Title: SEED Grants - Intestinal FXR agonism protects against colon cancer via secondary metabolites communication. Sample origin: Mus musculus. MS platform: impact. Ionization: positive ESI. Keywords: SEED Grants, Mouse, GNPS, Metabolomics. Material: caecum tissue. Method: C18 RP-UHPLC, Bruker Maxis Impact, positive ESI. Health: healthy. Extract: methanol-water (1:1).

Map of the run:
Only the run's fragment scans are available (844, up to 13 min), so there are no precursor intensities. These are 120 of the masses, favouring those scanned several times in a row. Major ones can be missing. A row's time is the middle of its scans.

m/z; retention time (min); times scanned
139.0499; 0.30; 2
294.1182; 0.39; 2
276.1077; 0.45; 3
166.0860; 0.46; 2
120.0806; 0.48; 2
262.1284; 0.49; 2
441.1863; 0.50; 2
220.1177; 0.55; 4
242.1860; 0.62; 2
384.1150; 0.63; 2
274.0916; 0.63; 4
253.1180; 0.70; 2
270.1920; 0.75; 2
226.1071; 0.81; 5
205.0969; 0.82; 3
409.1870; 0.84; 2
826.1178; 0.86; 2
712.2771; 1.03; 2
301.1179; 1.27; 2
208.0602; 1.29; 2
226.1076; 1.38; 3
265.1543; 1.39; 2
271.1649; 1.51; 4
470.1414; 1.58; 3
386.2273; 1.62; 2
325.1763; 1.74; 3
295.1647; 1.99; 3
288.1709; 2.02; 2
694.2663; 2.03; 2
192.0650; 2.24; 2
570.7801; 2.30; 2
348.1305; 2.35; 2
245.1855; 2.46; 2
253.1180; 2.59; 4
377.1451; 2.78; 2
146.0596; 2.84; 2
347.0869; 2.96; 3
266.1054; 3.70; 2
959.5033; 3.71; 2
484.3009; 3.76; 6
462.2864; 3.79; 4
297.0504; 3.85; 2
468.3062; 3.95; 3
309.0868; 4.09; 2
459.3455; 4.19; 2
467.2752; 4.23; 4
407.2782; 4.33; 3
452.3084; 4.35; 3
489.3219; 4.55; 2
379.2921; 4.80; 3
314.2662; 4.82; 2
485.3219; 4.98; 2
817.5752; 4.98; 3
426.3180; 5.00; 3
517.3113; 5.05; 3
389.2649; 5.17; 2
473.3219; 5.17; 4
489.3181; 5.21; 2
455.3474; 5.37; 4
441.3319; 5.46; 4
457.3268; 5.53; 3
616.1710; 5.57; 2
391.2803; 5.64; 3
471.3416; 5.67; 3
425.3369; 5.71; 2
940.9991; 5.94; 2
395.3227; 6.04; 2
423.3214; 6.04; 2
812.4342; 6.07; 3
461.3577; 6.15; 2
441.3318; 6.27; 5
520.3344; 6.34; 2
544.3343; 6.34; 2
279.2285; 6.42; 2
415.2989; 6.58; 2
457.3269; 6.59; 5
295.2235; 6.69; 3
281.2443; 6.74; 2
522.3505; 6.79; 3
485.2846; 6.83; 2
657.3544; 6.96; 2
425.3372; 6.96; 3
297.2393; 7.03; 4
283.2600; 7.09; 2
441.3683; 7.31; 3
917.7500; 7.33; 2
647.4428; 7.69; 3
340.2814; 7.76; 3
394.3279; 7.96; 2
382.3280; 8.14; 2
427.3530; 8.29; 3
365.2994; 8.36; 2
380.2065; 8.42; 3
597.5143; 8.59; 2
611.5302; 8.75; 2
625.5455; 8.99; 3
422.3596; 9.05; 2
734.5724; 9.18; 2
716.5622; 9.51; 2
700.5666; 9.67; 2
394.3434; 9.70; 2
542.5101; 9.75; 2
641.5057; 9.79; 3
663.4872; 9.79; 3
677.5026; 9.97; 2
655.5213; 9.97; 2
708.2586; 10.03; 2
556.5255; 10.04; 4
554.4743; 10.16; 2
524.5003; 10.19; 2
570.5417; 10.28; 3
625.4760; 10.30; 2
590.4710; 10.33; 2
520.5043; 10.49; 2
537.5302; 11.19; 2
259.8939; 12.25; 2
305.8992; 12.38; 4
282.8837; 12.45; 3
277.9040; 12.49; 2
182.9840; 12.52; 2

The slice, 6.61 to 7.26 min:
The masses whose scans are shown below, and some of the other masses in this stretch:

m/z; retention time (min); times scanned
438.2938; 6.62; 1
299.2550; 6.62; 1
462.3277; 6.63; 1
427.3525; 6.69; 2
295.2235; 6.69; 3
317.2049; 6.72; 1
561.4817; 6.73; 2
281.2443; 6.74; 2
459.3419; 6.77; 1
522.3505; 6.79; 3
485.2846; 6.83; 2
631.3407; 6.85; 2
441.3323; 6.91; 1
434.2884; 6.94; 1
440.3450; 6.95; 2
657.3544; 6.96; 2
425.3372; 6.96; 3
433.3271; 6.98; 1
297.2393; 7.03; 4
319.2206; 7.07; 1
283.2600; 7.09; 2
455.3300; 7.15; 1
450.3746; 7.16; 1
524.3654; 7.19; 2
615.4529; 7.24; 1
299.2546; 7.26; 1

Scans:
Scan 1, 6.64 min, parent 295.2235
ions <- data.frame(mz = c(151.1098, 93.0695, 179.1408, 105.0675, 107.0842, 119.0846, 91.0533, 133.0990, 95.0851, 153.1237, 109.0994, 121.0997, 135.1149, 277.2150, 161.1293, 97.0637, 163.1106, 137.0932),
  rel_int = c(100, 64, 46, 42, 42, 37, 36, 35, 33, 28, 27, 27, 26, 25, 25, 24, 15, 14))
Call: C18H31O3+; most likely C18H30O3 as [M+H]+. No structure assigned. This scan alone may not settle the call.
Assigned peaks: 277.2150 C18H29O2+ (H2O lost) | 179.1408 C12H19O+ | 163.1106 C11H15O+ | 151.1098 C10H15O+ | 135.1149 C10H15+ | 133.0990 C10H13+ | 121.0997 C9H13+ | 119.0846 C9H11+ | 109.0994 C8H13+ | 107.0842 C8H11+ | 105.0675 C8H9+ | 97.0637 C6H9O+ | 95.0851 C7H11+ | 93.0695 C7H9+ | 91.0533 C7H7+

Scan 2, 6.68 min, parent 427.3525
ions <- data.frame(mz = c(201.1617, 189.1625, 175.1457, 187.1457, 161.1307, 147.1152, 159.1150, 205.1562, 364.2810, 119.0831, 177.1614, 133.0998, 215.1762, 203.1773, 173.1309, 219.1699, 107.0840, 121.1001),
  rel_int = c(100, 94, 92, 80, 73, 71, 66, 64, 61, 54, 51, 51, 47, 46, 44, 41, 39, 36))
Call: Ion formula probably C29H47O2+.
Assigned peaks: 215.1762 C16H23+ | 205.1562 C14H21O+ | 203.1773 C15H23+ | 201.1617 C15H21+ | 189.1625 C14H21+ | 187.1457 C14H19+ | 177.1614 C13H21+ | 175.1457 C13H19+ | 173.1309 C13H17+ | 161.1307 C12H17+ | 159.1150 C12H15+ | 147.1152 C11H15+ | 133.0998 C10H13+ | 121.1001 C9H13+ | 119.0831 C9H11+ | 107.0840 C8H11+

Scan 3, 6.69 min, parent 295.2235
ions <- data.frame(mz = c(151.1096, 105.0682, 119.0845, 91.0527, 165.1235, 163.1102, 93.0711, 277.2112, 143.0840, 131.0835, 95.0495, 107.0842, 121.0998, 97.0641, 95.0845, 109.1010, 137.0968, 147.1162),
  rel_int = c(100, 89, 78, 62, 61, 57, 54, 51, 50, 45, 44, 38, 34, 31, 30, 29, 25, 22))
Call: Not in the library, but it fragments like 8-[3-oxo-2-[(E)-pent-2-enyl]cyclopenten-1-yl]octanoic acid (CCC=CCC1=C(CCCCCCCC(=O)O)CCC1=O) offset by +2.0157 = +H2. So [M+H]+ of C18H30O3. The formula is firmer than the structure.
Assigned peaks: 163.1102 C11H15O+ | 151.1096 C10H15O+ | 147.1162 C11H15+ | 143.0840 C11H11+ | 137.0968 C9H13O+ | 131.0835 C10H11+ | 121.0998 C9H13+ | 119.0845 C9H11+ | 109.1010 C8H13+ | 107.0842 C8H11+ | 105.0682 C8H9+ | 97.0641 C6H9O+ | 95.0845 C7H11+ | 95.0495 C6H7O+ | 93.0711 C7H9+ | 91.0527 C7H7+

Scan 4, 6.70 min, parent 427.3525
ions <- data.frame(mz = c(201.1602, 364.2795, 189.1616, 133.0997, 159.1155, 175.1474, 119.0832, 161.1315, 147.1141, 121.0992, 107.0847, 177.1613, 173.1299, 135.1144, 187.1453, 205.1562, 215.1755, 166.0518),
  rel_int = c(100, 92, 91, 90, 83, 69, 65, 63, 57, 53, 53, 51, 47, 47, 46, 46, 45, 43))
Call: The ion is C29H47O2+.
Assigned peaks: 205.1562 C14H21O+ | 189.1616 C14H21+ | 187.1453 C14H19+ | 177.1613 C13H21+ | 175.1474 C13H19+ | 173.1299 C13H17+ | 161.1315 C12H17+ | 159.1155 C12H15+ | 135.1144 C10H15+ | 133.0997 C10H13+ | 121.0992 C9H13+ | 119.0832 C9H11+ | 107.0847 C8H11+

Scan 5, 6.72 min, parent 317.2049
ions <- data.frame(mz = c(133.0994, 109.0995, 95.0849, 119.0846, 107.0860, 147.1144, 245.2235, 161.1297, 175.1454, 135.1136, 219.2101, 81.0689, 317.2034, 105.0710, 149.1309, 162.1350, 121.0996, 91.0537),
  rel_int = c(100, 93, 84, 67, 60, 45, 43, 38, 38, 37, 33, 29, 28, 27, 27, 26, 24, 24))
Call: Elutes with scan 1, and together they fit one molecule, C18H30O3, as [M+H]+ there and [M+Na]+ here. The ion is then C18H30NaO3+.
Assigned peaks: 219.2101 C16H27+ (C2H3NaO3 lost) | 119.0846 C9H11+ | 107.0860 C8H11+ | 105.0710 C8H9+ | 95.0849 C7H11+ | 91.0537 C7H7+

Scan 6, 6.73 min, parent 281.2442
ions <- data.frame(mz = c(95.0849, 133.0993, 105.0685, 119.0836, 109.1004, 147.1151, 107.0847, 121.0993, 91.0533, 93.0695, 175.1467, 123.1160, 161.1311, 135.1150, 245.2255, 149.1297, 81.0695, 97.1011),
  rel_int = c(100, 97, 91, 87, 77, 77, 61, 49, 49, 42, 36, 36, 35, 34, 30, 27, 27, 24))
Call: The ion is C18H33O2+. This scan alone may not settle the call.
Assigned peaks: 245.2255 C18H29+ (2 H2O lost) | 147.1151 C11H15+ | 135.1150 C10H15+ | 133.0993 C10H13+ | 123.1160 C9H15+ | 121.0993 C9H13+ | 119.0836 C9H11+ | 109.1004 C8H13+ | 107.0847 C8H11+ | 105.0685 C8H9+ | 97.1011 C7H13+ | 95.0849 C7H11+ | 93.0695 C7H9+ | 91.0533 C7H7+ | 81.0695 C6H9+

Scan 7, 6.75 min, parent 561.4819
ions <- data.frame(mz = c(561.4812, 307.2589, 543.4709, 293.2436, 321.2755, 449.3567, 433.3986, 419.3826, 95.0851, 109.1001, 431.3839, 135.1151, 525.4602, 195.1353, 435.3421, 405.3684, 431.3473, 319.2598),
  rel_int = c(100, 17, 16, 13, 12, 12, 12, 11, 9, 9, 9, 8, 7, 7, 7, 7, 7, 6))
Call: The ion is C36H65O4+. This scan alone may not settle the call.
Assigned peaks: 561.4812 C36H65O4+ (precursor) | 543.4709 C36H63O3+ (H2O lost) | 525.4602 C36H61O2+ (2 H2O lost) | 449.3567 C28H49O4+ | 435.3421 C27H47O4+ | 433.3986 C29H53O2+ | 431.3839 C29H51O2+ | 431.3473 C28H47O3+ | 419.3826 C28H51O2+ | 405.3684 C27H49O2+ | 321.2755 C21H37O2+ | 319.2598 C21H35O2+ | 307.2589 C20H35O2+ | 293.2436 C19H33O2+ | 195.1353 C12H19O2+ | 135.1151 C10H15+ | 109.1001 C8H13+ | 95.0851 C7H11+

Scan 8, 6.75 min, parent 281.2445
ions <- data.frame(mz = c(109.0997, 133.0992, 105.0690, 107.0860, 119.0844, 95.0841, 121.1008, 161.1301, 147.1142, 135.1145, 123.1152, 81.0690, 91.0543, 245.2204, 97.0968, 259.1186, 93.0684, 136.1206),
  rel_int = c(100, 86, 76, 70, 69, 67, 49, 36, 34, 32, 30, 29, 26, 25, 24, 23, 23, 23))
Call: The ion is C18H33O2+. This scan alone may not settle the call.
Assigned peaks: 135.1145 C10H15+ | 133.0992 C10H13+ | 123.1152 C9H15+ | 121.1008 C9H13+ | 119.0844 C9H11+ | 109.0997 C8H13+ | 107.0860 C8H11+ | 105.0690 C8H9+ | 95.0841 C7H11+ | 93.0684 C7H9+ | 91.0543 C7H7+ | 81.0690 C6H9+

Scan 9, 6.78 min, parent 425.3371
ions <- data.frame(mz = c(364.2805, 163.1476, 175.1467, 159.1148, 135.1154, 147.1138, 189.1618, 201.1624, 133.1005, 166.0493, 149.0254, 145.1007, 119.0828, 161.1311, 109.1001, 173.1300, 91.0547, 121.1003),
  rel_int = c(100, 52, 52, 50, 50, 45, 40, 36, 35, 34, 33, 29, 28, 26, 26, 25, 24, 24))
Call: Ranked ion formulas (unconfirmed): C24H45N2O4+ 0.40.

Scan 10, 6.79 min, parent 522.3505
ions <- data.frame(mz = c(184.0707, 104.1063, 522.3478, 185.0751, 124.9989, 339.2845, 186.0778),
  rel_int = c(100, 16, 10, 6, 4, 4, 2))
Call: [M+H]+ of LPC 18:1, C26H52NO7P (rule-based lipid annotation). The chain is known only by its carbons and double bonds.
Assigned peaks: 184.0707 C5H15NO4P+ | 104.1063 C5H14NO+

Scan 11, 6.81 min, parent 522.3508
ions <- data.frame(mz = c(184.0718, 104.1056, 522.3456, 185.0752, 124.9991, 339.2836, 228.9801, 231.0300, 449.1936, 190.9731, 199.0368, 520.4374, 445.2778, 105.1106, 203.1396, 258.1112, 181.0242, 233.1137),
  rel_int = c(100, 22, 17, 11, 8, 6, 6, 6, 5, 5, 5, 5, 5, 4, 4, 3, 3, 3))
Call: Fragments are those of a lysophosphatidylcholine. Mass fits LPC 18:1, C26H52NO7P, as [M+H]+. The chain is known only by its carbons and double bonds.
Assigned peaks: 190.9731 C5H4O6P+ | 184.0718 C5H15NO4P+ | 124.9991 C2H6O4P+ | 104.1056 C5H14NO+

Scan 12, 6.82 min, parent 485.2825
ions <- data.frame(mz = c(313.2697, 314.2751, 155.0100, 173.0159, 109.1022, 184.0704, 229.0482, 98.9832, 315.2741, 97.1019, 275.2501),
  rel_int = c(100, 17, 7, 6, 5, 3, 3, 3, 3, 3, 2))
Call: Probably LPG 16:0, C22H45O9P, as [M+H]+.
Assigned peaks: 313.2697 C19H37O3+ | 155.0100 C3H8O5P+ | 109.1022 C8H13+

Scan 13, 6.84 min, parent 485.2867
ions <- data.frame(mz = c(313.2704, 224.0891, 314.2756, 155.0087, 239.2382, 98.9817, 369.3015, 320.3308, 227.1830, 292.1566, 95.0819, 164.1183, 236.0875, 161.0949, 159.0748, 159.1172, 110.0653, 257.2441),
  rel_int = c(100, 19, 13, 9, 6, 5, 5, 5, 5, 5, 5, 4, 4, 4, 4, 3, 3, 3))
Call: Probably LPG 16:0, C22H45O9P, as [M+H]+.
Assigned peaks: 313.2704 C19H37O3+ | 239.2382 C16H31O+ | 155.0087 C3H8O5P+

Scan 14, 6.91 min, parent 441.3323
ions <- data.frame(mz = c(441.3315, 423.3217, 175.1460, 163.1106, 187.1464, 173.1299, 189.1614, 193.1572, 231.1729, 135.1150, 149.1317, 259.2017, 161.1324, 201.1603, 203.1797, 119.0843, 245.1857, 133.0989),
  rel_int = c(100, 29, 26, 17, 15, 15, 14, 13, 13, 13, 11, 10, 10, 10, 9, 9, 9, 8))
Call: The ion is C29H45O3+.
Assigned peaks: 441.3315 C29H45O3+ (precursor) | 423.3217 C29H43O2+ (H2O lost) | 259.2017 C18H27O+ | 231.1729 C16H23O+ | 203.1797 C15H23+ | 193.1572 C13H21O+ | 189.1614 C14H21+ | 187.1464 C14H19+ | 175.1460 C13H19+ | 173.1299 C13H17+ | 163.1106 C11H15O+ | 161.1324 C12H17+ | 149.1317 C11H17+ | 135.1150 C10H15+ | 133.0989 C10H13+ | 119.0843 C9H11+

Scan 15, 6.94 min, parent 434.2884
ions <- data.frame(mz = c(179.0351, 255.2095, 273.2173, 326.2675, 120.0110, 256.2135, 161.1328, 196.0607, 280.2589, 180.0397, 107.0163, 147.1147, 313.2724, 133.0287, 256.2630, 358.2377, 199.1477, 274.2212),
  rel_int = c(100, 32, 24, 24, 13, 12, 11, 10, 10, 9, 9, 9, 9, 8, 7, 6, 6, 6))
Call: Tentatively CCCCCCCCCCCCCCCC(=O)NC(CSCC(O)CO)C(=O)O or a related isomer (C22H43NO5S, [M+H]+).
Assigned peaks: 358.2377 C19H36NO3S+ (C3H8O2 lost) | 326.2675 C19H36NO3+ | 313.2724 C19H37O3+ | 280.2589 C18H34NO+ | 273.2173 C19H29O+ | 256.2630 C16H34NO+ | 255.2095 C19H27+ | 199.1477 C15H19+ | 161.1328 C12H17+ | 147.1147 C11H15+ | 133.0287 C8H5O2+ | 120.0110 C3H6NO2S+ | 107.0163 C3H7O2S+

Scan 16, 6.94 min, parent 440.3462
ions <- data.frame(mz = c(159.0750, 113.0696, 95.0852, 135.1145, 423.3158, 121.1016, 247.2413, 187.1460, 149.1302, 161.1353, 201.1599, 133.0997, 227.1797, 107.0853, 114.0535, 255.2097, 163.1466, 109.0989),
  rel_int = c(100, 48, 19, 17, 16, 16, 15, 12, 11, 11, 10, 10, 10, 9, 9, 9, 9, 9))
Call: C24H46N3O4+; most likely C24H45N3O4 as [M+H]+. No structure assigned.
Assigned peaks: 423.3158 C24H43N2O4+ (NH3 lost) | 247.2413 C18H31+ | 227.1797 C17H23+ | 201.1599 C10H21N2O2+ | 187.1460 C14H19+ | 163.1466 C12H19+ | 159.0750 C6H11N2O3+ | 149.1302 C11H17+ | 135.1145 C10H15+ | 133.0997 C10H13+ | 121.1016 C9H13+ | 114.0535 C5H8NO2+ | 113.0696 C5H9N2O+ | 109.0989 C8H13+ | 107.0853 C8H11+ | 95.0852 C7H11+

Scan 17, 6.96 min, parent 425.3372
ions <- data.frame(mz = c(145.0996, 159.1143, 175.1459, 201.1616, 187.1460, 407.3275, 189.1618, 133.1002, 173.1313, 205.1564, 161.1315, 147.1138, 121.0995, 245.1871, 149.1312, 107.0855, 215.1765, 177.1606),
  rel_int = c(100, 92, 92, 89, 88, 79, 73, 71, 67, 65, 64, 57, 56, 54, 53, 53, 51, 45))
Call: The ion is C29H45O2+.
Assigned peaks: 407.3275 C29H43O+ (H2O lost) | 245.1871 C17H25O+ | 215.1765 C16H23+ | 205.1564 C14H21O+ | 201.1616 C15H21+ | 189.1618 C14H21+ | 187.1460 C14H19+ | 175.1459 C13H19+ | 173.1313 C13H17+ | 161.1315 C12H17+ | 159.1143 C12H15+ | 149.1312 C11H17+ | 145.0996 C11H13+ | 133.1002 C10H13+ | 121.0995 C9H13+ | 107.0855 C8H11+

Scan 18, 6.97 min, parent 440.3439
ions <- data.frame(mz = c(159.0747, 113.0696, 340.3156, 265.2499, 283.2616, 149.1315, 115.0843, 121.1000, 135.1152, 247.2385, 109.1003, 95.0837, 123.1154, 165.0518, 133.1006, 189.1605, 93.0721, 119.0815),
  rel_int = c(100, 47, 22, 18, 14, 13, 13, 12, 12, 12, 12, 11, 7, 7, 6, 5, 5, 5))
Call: C24H46N3O4+; most likely C24H45N3O4 as [M+H]+. No structure assigned. Likely class: Carboxylic acids and derivatives. This scan alone may not settle the call.
Assigned peaks: 340.3156 C21H42NO2+ | 283.2616 C18H35O2+ | 265.2499 C18H33O+ | 189.1605 C9H21N2O2+ | 159.0747 C6H11N2O3+ | 149.1315 C11H17+ | 135.1152 C10H15+ | 133.1006 C10H13+ | 123.1154 C9H15+ | 121.1000 C9H13+ | 119.0815 C4H11N2O2+ | 115.0843 C5H11N2O+ | 113.0696 C5H9N2O+ | 109.1003 C8H13+ | 95.0837 C7H11+

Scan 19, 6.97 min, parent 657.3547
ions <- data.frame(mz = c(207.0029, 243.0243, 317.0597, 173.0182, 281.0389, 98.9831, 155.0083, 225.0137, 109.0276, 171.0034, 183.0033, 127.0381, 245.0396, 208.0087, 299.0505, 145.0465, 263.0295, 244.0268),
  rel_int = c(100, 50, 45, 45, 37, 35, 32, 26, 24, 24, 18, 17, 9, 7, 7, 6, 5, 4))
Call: Ranked ion formulas (unconfirmed): C35H54NaO10+ 0.14; C37H54O8P+ 0.10.

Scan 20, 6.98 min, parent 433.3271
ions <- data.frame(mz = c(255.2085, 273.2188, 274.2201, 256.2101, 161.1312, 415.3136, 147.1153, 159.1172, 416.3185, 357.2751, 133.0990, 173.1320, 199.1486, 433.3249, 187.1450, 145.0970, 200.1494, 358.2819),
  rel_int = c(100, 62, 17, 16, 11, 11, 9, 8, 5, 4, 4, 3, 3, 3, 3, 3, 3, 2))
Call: Tentatively Barbourgenin, CC1C2C(CC3C4CCC5CC(O)CCC5(C)C4CCC32C)OC12CCC(CO)CO2 or a related isomer (C27H44O4, [M+H]+).
Assigned peaks: 433.3249 C27H45O4+ (precursor) | 357.2751 C24H37O2+ (C3H8O2 lost) | 273.2188 C19H29O+ | 255.2085 C19H27+ | 161.1312 C12H17+ | 159.1172 C12H15+ | 147.1153 C11H15+ | 133.0990 C10H13+

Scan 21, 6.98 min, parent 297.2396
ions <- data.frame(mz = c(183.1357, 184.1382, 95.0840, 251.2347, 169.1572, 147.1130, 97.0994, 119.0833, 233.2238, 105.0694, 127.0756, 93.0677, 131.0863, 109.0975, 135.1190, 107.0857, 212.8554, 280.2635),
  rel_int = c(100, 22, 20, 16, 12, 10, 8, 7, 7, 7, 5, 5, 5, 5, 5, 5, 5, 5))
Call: Ion formula probably C18H33O3+.
Assigned peaks: 251.2347 C17H31O+ (CH2O2 lost) | 233.2238 C17H29+ (CH2O2 + H2O lost) | 183.1357 C11H19O2+ | 169.1572 C11H21O+ | 131.0863 C10H11+ | 127.0756 C7H11O2+ | 119.0833 C9H11+ | 107.0857 C8H11+ | 105.0694 C8H9+ | 97.0994 C7H13+ | 95.0840 C7H11+ | 93.0677 C7H9+

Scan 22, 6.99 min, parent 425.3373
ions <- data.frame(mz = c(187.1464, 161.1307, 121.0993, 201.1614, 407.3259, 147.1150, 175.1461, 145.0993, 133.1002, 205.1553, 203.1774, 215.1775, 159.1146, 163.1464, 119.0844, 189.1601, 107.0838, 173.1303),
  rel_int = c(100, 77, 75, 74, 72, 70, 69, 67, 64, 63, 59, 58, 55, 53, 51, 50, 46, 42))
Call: The ion is C29H45O2+.
Assigned peaks: 407.3259 C29H43O+ (H2O lost) | 215.1775 C16H23+ | 205.1553 C14H21O+ | 203.1774 C15H23+ | 201.1614 C15H21+ | 187.1464 C14H19+ | 175.1461 C13H19+ | 173.1303 C13H17+ | 163.1464 C12H19+ | 161.1307 C12H17+ | 159.1146 C12H15+ | 147.1150 C11H15+ | 145.0993 C11H13+ | 133.1002 C10H13+ | 121.0993 C9H13+ | 119.0844 C9H11+ | 107.0838 C8H11+

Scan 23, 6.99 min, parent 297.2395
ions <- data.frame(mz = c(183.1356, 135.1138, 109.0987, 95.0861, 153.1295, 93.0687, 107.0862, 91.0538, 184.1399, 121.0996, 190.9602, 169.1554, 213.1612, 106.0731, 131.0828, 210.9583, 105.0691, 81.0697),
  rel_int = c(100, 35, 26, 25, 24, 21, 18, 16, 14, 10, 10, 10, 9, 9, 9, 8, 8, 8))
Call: Ion formula probably C18H33O3+.
Assigned peaks: 213.1612 C16H21+ | 183.1356 C11H19O2+ | 121.0996 C9H13+ | 107.0862 C8H11+ | 105.0691 C8H9+ | 95.0861 C7H11+ | 93.0687 C7H9+ | 91.0538 C7H7+ | 81.0697 C6H9+

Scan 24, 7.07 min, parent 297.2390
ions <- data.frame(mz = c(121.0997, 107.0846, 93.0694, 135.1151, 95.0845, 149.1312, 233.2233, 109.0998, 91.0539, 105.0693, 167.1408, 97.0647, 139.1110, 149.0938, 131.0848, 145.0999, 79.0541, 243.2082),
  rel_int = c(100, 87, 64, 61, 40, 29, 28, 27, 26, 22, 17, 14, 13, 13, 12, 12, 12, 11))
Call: A weak lead: FA 18:2;O, C18H32O3, [M+H]+.
Assigned peaks: 243.2082 C18H27+ (3 H2O lost) | 233.2233 C17H29+ (CH2O2 + H2O lost) | 167.1408 C11H19O+ | 149.1312 C11H17+ | 149.0938 C10H13O+ | 145.0999 C11H13+ | 139.1110 C9H15O+ | 135.1151 C10H15+ | 131.0848 C10H11+ | 121.0997 C9H13+ | 109.0998 C8H13+ | 107.0846 C8H11+ | 105.0693 C8H9+ | 97.0647 C6H9O+ | 95.0845 C7H11+ | 93.0694 C7H9+ | 91.0539 C7H7+ | 79.0541 C6H7+

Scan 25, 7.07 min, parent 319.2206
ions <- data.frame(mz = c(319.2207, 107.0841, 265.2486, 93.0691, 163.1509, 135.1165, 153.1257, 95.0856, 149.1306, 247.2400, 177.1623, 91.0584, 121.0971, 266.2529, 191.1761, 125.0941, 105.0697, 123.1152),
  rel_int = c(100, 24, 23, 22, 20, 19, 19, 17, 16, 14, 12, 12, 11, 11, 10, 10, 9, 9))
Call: Appears at about the same time as scan 24, and the two masses fit one molecule, C18H32O3, as [M+H]+ there and [M+Na]+ here. A weak lead: FA 18:2;O, C18H32O3, [M+Na]+. Another ion of the same compound would help confirm this.
Assigned peaks: 319.2207 C18H32NaO3+ (precursor) | 135.1165 C10H15+ | 105.0697 C8H9+ | 95.0856 C7H11+ | 93.0691 C7H9+

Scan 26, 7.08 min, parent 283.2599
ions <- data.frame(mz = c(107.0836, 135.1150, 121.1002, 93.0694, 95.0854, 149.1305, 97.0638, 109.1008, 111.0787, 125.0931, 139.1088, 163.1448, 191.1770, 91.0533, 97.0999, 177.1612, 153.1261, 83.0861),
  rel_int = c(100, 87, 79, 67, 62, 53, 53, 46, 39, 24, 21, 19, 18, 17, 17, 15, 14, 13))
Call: C18H35O2+; most likely C18H34O2 as [M+H]+. No structure assigned.
Assigned peaks: 153.1261 C10H17O+ | 149.1305 C11H17+ | 135.1150 C10H15+ | 121.1002 C9H13+ | 111.0787 C7H11O+ | 109.1008 C8H13+ | 107.0836 C8H11+ | 97.0999 C7H13+ | 97.0638 C6H9O+ | 95.0854 C7H11+ | 93.0694 C7H9+ | 91.0533 C7H7+ | 83.0861 C6H11+

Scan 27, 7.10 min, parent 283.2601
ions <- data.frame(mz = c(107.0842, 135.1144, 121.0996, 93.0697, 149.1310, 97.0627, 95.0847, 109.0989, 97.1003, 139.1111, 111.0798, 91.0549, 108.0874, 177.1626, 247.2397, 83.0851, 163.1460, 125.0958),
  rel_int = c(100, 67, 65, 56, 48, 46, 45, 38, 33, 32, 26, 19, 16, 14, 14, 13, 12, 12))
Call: C18H35O2+; most likely C18H34O2 as [M+H]+. No structure assigned. Likely class: Fatty Acyls.
Assigned peaks: 247.2397 C18H31+ (2 H2O lost) | 149.1310 C11H17+ | 139.1111 C9H15O+ | 135.1144 C10H15+ | 125.0958 C8H13O+ | 121.0996 C9H13+ | 111.0798 C7H11O+ | 109.0989 C8H13+ | 107.0842 C8H11+ | 97.1003 C7H13+ | 97.0627 C6H9O+ | 95.0847 C7H11+ | 93.0697 C7H9+ | 91.0549 C7H7+ | 83.0851 C6H11+

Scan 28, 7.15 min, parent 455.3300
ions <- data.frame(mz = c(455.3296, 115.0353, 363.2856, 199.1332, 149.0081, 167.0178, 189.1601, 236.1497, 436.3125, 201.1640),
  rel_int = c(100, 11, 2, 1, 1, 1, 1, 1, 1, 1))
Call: C24H48NaO6+; most likely C24H48O6 as [M+Na]+. No structure assigned.
Assigned peaks: 455.3296 C24H48NaO6+ (precursor) | 201.1640 C15H21+ | 199.1332 C11H19O3+ | 115.0353 C3H8NaO3+

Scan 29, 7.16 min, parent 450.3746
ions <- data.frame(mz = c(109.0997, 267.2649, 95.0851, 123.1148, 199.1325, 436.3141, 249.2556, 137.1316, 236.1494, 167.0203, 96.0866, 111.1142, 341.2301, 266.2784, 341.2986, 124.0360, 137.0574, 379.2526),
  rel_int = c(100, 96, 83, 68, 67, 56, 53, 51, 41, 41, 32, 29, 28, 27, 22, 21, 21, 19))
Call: Elutes with scan 28, and the two masses fit one molecule, C24H48O6, as [M+Na]+ there and [M+NH4]+ here. The ion is then C24H52NO6+.

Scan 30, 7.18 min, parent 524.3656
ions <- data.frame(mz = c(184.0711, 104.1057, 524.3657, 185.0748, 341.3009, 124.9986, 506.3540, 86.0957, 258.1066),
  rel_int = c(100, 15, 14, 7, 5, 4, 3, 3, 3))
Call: lysophosphatidylcholine; LPC 18:0; C26H54NO7P; [M+H]+.
Assigned peaks: 524.3657 C26H55NO7P+ (precursor) | 341.3009 C21H41O3+ | 184.0711 C5H15NO4P+ | 104.1057 C5H14NO+

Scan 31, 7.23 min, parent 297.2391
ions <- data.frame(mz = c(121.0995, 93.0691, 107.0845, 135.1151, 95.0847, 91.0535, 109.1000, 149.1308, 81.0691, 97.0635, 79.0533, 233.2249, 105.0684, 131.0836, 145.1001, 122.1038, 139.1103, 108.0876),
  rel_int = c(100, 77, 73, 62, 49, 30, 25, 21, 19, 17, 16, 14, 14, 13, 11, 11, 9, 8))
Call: A weak lead: FA 18:2;O, C18H32O3, [M+H]+.
Assigned peaks: 233.2249 C17H29+ (CH2O2 + H2O lost) | 149.1308 C11H17+ | 145.1001 C11H13+ | 139.1103 C9H15O+ | 135.1151 C10H15+ | 131.0836 C10H11+ | 121.0995 C9H13+ | 109.1000 C8H13+ | 107.0845 C8H11+ | 105.0684 C8H9+ | 97.0635 C6H9O+ | 95.0847 C7H11+ | 93.0691 C7H9+ | 91.0535 C7H7+ | 81.0691 C6H9+ | 79.0533 C6H7+

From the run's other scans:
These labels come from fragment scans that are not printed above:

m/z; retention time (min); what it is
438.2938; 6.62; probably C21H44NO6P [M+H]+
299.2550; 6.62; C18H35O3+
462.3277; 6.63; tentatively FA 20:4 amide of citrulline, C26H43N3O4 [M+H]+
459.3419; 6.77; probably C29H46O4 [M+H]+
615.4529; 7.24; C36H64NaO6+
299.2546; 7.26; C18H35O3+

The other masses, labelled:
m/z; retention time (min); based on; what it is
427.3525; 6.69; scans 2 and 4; tentatively C29H47O2+
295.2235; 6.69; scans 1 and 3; probably C18H30O3 [M+H]+
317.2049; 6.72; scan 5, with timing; probably [M+Na]+ of the molecule that gives 295.2235 (C18H30O3)
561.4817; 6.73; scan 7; probably C36H65O4+
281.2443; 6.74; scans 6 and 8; probably C18H33O2+
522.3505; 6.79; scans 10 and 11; LPC 18:1, C26H52NO7P [M+H]+
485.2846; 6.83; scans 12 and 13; likely LPG 16:0, C22H45O9P [M+H]+
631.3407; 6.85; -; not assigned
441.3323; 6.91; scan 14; C29H45O3+
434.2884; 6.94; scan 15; tentatively CCCCCCCCCCCCCCCC(=O)NC(CSCC(O)CO)C(=O)O or an isomer, C22H43NO5S [M+H]+
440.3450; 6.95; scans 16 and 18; probably C24H45N3O4 [M+H]+
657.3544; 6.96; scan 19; not assigned
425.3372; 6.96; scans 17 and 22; C29H45O2+
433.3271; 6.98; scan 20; tentatively Barbourgenin or an isomer, C27H44O4 [M+H]+
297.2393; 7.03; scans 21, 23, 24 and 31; tentatively FA 18:2;O, C18H32O3 [M+H]+
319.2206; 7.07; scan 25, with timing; probably [M+Na]+ of the molecule that gives 297.2393 (tentatively FA 18:2;O)
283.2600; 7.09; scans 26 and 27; probably C18H34O2 [M+H]+
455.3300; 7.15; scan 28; probably C24H48O6 [M+Na]+
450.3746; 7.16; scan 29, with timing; probably [M+NH4]+ of the molecule that gives 455.3300 (C24H48O6)
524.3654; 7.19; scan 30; LPC 18:0, C26H54NO7P [M+H]+

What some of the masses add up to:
- At 6.69 min, 2 masses probably come from one molecule, C18H30O3: 295.2235 [M+H]+ and 317.2049 [M+Na]+.
- At 7.03 min, 2 masses probably come from one molecule, tentatively FA 18:2;O (C18H32O3): 297.2393 [M+H]+ and 319.2206 [M+Na]+.
- At 7.15 min, 2 masses probably come from one molecule, C24H48O6: 455.3300 [M+Na]+ and 450.3746 [M+NH4]+.